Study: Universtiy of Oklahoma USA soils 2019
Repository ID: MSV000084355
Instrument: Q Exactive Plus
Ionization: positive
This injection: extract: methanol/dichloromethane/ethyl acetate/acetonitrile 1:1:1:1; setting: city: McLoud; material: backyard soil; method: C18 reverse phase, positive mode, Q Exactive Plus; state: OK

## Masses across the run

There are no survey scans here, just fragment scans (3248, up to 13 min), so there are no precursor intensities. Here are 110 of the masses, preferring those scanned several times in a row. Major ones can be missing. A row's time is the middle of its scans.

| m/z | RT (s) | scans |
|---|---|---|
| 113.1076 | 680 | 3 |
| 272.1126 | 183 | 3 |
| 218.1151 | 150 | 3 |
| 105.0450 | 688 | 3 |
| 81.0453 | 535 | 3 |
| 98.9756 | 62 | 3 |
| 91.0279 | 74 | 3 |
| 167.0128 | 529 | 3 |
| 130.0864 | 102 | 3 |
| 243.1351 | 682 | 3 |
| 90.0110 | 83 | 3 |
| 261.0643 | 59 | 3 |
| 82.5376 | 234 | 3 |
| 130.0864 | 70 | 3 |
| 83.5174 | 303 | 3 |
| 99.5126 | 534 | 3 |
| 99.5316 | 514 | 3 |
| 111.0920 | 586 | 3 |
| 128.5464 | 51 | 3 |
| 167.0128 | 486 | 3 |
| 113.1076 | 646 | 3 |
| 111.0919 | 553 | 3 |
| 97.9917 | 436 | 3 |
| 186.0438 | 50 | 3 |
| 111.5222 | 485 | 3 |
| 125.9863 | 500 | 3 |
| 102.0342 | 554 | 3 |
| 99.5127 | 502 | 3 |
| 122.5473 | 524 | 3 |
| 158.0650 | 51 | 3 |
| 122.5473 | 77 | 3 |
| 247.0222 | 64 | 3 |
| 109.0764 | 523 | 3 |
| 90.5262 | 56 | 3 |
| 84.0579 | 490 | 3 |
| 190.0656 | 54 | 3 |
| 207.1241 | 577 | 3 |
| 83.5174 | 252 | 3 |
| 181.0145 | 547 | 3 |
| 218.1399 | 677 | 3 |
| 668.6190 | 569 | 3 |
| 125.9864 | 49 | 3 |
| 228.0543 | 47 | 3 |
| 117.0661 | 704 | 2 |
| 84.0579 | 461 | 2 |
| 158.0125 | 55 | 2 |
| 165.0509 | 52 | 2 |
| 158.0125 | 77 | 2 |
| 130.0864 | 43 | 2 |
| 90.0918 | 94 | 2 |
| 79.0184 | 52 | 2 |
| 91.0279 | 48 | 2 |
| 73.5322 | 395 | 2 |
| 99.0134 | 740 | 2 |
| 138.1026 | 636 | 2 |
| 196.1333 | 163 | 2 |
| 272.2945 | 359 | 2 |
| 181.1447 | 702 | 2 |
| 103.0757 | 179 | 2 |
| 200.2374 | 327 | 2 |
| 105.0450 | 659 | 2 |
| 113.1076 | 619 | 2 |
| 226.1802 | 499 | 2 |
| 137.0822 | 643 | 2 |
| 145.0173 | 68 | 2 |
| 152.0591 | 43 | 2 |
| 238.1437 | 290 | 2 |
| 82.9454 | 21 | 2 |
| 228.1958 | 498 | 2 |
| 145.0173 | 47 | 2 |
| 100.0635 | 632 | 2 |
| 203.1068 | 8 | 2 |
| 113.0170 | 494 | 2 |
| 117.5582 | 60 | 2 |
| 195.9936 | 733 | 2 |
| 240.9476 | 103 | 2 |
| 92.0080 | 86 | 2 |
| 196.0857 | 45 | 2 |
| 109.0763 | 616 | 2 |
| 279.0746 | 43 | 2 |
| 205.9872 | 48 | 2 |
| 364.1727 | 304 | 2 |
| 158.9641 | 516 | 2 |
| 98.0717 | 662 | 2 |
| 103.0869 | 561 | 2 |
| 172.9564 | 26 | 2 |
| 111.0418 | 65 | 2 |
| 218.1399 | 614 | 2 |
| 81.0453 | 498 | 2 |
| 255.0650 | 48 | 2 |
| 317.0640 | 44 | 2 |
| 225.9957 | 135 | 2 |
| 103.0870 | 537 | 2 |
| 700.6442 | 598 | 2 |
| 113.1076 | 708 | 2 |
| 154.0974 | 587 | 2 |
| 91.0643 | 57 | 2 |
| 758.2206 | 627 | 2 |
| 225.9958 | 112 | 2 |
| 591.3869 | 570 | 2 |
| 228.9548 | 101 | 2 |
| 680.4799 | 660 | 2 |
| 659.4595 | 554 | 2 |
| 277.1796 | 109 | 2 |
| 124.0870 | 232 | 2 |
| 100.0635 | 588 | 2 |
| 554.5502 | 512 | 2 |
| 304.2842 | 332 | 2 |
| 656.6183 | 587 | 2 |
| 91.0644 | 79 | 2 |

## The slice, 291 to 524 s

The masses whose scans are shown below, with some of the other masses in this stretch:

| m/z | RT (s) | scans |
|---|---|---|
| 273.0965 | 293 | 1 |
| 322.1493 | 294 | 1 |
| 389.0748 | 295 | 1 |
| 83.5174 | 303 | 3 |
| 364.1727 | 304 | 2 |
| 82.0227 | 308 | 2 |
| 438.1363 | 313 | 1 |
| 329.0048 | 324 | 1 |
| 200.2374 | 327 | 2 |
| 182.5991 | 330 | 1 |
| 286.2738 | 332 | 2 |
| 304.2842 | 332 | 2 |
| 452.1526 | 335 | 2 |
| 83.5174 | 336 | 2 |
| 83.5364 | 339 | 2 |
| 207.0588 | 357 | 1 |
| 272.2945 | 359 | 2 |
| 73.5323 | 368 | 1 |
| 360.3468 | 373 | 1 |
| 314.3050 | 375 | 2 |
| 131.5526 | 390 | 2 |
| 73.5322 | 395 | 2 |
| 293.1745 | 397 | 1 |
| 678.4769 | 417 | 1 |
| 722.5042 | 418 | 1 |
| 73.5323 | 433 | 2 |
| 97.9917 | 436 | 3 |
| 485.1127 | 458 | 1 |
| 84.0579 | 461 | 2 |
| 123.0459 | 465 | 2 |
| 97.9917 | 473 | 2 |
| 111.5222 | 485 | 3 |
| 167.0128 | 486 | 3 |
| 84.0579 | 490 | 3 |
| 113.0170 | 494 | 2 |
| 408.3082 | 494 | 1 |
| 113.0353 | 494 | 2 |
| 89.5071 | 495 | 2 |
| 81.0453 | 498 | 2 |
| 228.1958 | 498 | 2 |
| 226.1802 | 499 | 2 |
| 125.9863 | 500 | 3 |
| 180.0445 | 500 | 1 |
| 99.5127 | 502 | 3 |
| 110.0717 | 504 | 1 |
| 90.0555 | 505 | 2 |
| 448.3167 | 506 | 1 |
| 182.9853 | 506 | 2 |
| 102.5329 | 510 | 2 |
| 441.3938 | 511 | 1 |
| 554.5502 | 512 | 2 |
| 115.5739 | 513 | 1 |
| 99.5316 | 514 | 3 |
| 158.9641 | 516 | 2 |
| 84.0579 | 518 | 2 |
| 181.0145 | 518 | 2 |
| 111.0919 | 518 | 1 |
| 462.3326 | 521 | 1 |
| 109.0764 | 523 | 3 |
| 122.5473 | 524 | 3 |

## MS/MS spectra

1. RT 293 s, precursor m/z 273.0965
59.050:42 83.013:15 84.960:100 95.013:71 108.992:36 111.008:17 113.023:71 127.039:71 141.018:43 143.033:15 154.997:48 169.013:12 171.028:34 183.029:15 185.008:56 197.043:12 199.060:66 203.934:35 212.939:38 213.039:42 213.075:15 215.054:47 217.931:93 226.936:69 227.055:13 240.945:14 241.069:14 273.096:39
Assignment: Losses from the precursor: C2H6O to 227.055, C2H4O2 to 213.075, C6H10O4 to 127.039. Fragments with one fitting formula: 127.039 C6H7O3+, 113.023 C5H5O3+, 111.008 C5H3O3+, 95.013 C5H3O2+, 83.013 C4H3O2+, 59.050 C3H7O+.

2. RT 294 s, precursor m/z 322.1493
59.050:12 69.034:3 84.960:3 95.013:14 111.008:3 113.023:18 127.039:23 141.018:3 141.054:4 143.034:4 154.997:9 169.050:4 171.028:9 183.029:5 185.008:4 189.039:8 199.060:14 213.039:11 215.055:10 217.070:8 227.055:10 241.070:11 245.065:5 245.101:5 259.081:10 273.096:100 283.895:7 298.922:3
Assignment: Fragments with one fitting formula: 113.023 C5H5O3+, 95.013 C5H3O2+, 59.050 C3H7O+.

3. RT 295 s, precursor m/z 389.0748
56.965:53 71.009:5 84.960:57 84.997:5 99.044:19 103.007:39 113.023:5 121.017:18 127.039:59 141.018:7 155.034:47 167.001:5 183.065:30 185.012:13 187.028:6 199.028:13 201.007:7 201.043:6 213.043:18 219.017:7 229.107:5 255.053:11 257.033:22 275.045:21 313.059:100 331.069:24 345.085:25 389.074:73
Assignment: Losses from the precursor: CO2 to 345.085, C5H8O4 to 257.033, C6H8O6 to 213.043.

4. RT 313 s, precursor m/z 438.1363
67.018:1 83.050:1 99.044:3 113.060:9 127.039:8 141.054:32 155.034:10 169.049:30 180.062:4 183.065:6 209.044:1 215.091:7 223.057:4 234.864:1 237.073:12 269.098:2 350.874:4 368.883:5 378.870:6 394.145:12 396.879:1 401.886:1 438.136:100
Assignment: Ion formula probably C18H25NNaO10+. Confidence 0.68.
Annotated peaks: 99.044 C5H7O2+ | 113.060 C6H9O2+ | 127.039 C6H7O3+ | 141.054 C7H9O3+ | 155.034 C7H7O4+ | 169.049 C8H9O4+ | 183.065 C9H11O4+ | 223.057 C9H12NaO5+ | 237.073 C10H14NaO5+ | 438.136 precursor

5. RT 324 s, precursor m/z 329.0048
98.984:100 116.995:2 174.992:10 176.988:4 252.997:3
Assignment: Ion formula probably C9H19Cl3O4P+. The selected precursor is its M+2 isotope peak. Confidence 0.80.

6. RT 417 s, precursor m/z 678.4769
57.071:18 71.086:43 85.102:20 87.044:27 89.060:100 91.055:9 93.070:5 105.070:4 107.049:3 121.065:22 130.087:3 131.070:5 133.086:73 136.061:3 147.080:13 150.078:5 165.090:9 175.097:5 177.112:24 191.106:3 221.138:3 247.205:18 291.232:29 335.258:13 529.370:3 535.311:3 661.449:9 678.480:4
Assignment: [M+NH4]+ of C35H64O11; a weak lead is CCCCCCCCCc1ccc(OCCOCCOCCOCCOCCOCCOCCOCCOCCOCCO)cc1 or something close to it. Confidence 0.52.
Annotated peaks: 57.071 C4H9+ | 71.086 C5H11+ | 85.102 C6H13+ | 87.044 C4H7O2+ | 89.060 C4H9O2+ | 91.055 C7H7+ | 93.070 C7H9+ | 105.070 C8H9+ | 121.065 C8H9O+ | 131.070 C6H11O3+ | 133.086 C6H13O3+ | 147.080 C10H11O+ | 175.097 C8H15O4+ | 177.112 C8H17O4+ | 291.232 C19H31O2+ | 335.258 C21H35O3+ | 678.480 precursor
Possible structures for C35H64O11 [M+NH4]+ (probability): CCCCCCCCCc1ccc(OCCOCCOCCOCCOCCOCCOCCOCCOCCOCCO)cc1, p=0.17 | CCCCCCC(C)(C)c1ccc(OCCOCCOCCOCCOCCOCCOCCOCCOCCOCCO)cc1, p=0.14 | CC(C)CC(C)CC(C)c1ccc(OCCOCCOCCOCCOCCOCCOCCOCCOCCOCCO)cc1, p=0.06 | something else, p=0.63

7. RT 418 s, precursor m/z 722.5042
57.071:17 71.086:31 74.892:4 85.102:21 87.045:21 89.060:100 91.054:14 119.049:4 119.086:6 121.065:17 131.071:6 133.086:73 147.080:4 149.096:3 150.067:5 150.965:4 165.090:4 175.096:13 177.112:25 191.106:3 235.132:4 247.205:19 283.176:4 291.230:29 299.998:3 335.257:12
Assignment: [M+NH4]+ of C37H68O12; a weak lead is CCCCCCCCCc1ccc(OCCOCCOCCOCCOCCOCCOCCOCCOCCOCCOCCO)cc1 or something close to it. Confidence 0.52. Likely class: Phenol ethers.
Annotated peaks: 57.071 C4H9+ | 71.086 C5H11+ | 85.102 C6H13+ | 87.045 C4H7O2+ | 89.060 C4H9O2+ | 91.054 C7H7+ | 119.049 C8H7O+ | 119.086 C9H11+ | 121.065 C8H9O+ | 131.071 C6H11O3+ | 133.086 C6H13O3+ | 147.080 C10H11O+ | 175.096 C8H15O4+ | 177.112 C8H17O4+ | 247.205 C17H27O+ | 283.176 C12H27O7+ | 335.257 C21H35O3+
Possible structures for C37H68O12 [M+NH4]+ (probability): CCCCCCCCCc1ccc(OCCOCCOCCOCCOCCOCCOCCOCCOCCOCCOCCO)cc1, p=0.37 | CCCCCCC(C)(C)c1ccc(OCCOCCOCCOCCOCCOCCOCCOCCOCCOCCOCCO)cc1, p=0.11 | CCC(C)CCC(CC)c1ccc(OCCOCCOCCOCCOCCOCCOCCOCCOCCOCCOCCO)cc1, p=0.06 | something else, p=0.46

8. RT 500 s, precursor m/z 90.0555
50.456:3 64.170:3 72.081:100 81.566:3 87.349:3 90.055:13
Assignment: Composition C3H8NO2+; not identified further. This scan alone may not settle the call. Some main peaks are unassigned, so the spectrum may be mixed.

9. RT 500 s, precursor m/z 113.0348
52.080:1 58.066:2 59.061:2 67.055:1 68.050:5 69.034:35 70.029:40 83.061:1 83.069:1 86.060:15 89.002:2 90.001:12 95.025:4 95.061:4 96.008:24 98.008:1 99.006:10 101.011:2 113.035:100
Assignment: [M+H]+ of C4H4N2O2; best candidate, uncertain: Uracil, O=c1cc[nH]c(=O)[nH]1.

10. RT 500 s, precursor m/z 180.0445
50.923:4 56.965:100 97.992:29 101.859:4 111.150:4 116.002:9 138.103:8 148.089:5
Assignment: Likely calcium adduct ion: CaC6H10N3O+. Confidence 0.90.

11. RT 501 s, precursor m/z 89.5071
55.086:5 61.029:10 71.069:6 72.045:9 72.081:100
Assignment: Unassigned.

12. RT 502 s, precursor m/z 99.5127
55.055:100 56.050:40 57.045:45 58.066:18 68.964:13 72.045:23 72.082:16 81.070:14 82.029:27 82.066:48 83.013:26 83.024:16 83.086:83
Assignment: No annotation.

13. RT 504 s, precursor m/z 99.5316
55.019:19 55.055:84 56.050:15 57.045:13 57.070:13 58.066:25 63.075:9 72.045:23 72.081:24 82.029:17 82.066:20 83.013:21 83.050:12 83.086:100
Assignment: Not annotated.

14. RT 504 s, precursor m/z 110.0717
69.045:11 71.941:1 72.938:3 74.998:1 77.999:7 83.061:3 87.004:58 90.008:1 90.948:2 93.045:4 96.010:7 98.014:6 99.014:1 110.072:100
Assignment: Likely formula C5H7N3 ([M+H]+, ion C5H8N3+).

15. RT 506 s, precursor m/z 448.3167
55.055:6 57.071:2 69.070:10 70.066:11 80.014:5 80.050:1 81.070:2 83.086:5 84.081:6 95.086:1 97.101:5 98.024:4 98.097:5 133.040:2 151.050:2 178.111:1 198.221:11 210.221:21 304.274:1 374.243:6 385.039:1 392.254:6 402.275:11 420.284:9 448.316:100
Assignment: Ion formula probably C25H42N3O4+. Confidence 0.50.
Annotated peaks: 55.055 C4H7+ | 57.071 C4H9+ | 69.070 C5H9+ | 70.066 C4H8N+ | 80.014 C4H2NO+ | 80.050 C5H6N+ | 81.070 C6H9+ | 83.086 C6H11+ | 84.081 C5H10N+ | 95.086 C7H11+ | 97.101 C7H13+ | 98.024 C4H4NO2+ | 98.097 C6H12N+ | 133.040 C7H5N2O+ | 151.050 C7H7N2O2+ | 198.221 C13H28N+ | 210.221 C14H28N+ | 304.274 C19H34N3+ | 374.243 C21H32N3O3+ (loss of C4H10O) | 392.254 C21H34N3O4+ (loss of C4H8) | 402.275 C23H36N3O3+ (loss of C2H6O) | 420.284 C23H38N3O4+ (loss of C2H4) | 448.316 precursor

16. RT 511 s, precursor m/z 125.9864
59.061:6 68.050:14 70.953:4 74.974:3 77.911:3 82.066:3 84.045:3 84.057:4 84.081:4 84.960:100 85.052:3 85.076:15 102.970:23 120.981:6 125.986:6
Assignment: Likely calcium adduct ion: CaC3H4NO2+. This scan alone may not settle the call. Confidence 0.84.

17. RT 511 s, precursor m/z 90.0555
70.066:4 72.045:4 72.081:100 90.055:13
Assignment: Composition C3H8NO2+; not identified further. Some main peaks are unassigned, so the spectrum may be mixed.

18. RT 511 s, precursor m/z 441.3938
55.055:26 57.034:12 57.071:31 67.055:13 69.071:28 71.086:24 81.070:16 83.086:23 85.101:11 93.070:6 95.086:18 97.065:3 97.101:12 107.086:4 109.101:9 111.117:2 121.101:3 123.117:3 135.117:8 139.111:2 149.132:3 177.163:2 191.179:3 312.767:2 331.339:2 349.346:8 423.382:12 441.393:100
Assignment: Tentatively the lipid MG 24:1 (C27H52O4, [M+H]+). Confidence 0.59.
Annotated peaks: 55.055 C4H7+ | 57.034 C3H5O+ | 57.071 C4H9+ | 67.055 C5H7+ | 69.071 C5H9+ | 71.086 C5H11+ | 81.070 C6H9+ | 83.086 C6H11+ | 85.101 C6H13+ | 93.070 C7H9+ | 95.086 C7H11+ | 97.065 C6H9O+ | 97.101 C7H13+ | 107.086 C8H11+ | 109.101 C8H13+ | 111.117 C8H15+ | 121.101 C9H13+ | 123.117 C9H15+ | 135.117 C10H15+ | 149.132 C11H17+ | 177.163 C13H21+ | 191.179 C14H23+ | 349.346 C24H45O+ (loss of C3H8O3) | 441.393 precursor

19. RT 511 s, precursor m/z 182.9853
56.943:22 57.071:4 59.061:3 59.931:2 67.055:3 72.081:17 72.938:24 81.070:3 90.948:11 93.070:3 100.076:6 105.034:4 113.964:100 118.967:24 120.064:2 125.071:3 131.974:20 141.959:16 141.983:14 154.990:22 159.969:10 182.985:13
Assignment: Reads as inorganic or metal-containing ion. Confidence 0.80.

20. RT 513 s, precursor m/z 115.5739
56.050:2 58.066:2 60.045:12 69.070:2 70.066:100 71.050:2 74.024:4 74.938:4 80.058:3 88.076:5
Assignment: No annotation.

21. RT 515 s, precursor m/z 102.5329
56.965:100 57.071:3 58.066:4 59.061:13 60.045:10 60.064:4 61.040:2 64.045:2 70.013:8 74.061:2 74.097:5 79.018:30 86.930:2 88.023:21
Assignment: Unknown.

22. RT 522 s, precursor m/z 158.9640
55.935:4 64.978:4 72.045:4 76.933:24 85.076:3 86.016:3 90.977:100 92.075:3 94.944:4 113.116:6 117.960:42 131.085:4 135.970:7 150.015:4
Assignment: Reads as salt cluster ion. Confidence 0.80.

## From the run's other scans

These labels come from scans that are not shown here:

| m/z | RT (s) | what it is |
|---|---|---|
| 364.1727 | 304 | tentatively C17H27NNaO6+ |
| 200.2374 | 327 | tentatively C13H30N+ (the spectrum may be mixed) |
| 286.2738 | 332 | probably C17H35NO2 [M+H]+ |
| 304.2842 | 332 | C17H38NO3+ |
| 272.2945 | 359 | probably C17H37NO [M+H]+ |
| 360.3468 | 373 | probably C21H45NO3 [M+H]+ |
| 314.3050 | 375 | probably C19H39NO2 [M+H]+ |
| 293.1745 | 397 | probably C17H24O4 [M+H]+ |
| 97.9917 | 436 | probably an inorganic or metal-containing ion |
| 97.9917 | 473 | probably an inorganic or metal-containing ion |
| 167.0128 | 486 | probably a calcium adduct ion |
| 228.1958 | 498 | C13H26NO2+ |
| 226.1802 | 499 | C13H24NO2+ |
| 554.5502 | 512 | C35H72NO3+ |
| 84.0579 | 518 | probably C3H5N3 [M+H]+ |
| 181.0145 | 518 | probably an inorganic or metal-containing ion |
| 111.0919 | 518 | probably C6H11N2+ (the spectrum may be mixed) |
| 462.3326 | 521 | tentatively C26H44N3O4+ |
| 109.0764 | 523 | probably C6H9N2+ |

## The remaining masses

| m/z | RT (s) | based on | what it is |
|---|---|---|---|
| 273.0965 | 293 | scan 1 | unknown |
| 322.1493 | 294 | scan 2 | unknown |
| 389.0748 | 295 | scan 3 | unknown |
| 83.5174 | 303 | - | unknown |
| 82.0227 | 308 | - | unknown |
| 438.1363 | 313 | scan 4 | tentatively C18H25NNaO10+ |
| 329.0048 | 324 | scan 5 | perhaps an isotope peak of C9H19Cl3O4P+ |
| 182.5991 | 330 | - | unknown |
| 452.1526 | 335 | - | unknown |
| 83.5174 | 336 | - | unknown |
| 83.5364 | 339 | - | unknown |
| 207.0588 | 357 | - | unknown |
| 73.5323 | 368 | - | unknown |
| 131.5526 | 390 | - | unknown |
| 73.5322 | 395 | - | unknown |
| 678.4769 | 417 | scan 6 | tentatively CCCCCCCCCc1ccc(OCCOCCOCCOCCOCCOCCOCCOCCOCCOCCO)cc1 or an isomer, C35H64O11 [M+NH4]+, usually a lab contaminant |
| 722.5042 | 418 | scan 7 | tentatively CCCCCCCCCc1ccc(OCCOCCOCCOCCOCCOCCOCCOCCOCCOCCOCCO)cc1 or an isomer, C37H68O12 [M+NH4]+, usually a lab contaminant |
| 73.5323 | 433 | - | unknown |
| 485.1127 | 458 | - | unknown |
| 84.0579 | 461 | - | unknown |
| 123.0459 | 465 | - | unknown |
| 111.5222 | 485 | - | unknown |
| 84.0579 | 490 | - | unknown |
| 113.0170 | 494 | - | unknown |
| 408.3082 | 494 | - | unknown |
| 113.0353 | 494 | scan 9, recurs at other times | tentatively Uracil, C4H4N2O2 [M+H]+ (perhaps background, or a peak's tail) |
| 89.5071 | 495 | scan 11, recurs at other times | unknown (perhaps background, or a peak's tail) |
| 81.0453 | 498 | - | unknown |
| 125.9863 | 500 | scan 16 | probably a calcium adduct ion |
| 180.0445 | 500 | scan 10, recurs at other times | probably a calcium adduct ion (perhaps background, or a peak's tail) |
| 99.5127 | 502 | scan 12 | unknown |
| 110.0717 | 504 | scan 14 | probably C5H7N3 [M+H]+ |
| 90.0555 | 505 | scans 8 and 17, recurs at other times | probably C3H8NO2+ (the spectrum may be mixed) (perhaps background, or a peak's tail) |
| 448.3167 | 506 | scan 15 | tentatively C25H42N3O4+ |
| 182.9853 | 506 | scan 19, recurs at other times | probably an inorganic or metal-containing ion (perhaps background, or a peak's tail) |
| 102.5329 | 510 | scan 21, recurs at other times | unknown (perhaps background, or a peak's tail) |
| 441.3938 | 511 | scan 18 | tentatively MG 24:1, C27H52O4 [M+H]+ |
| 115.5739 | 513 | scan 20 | unknown |
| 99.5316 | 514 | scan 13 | unknown |
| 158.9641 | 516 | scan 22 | probably a salt cluster ion |
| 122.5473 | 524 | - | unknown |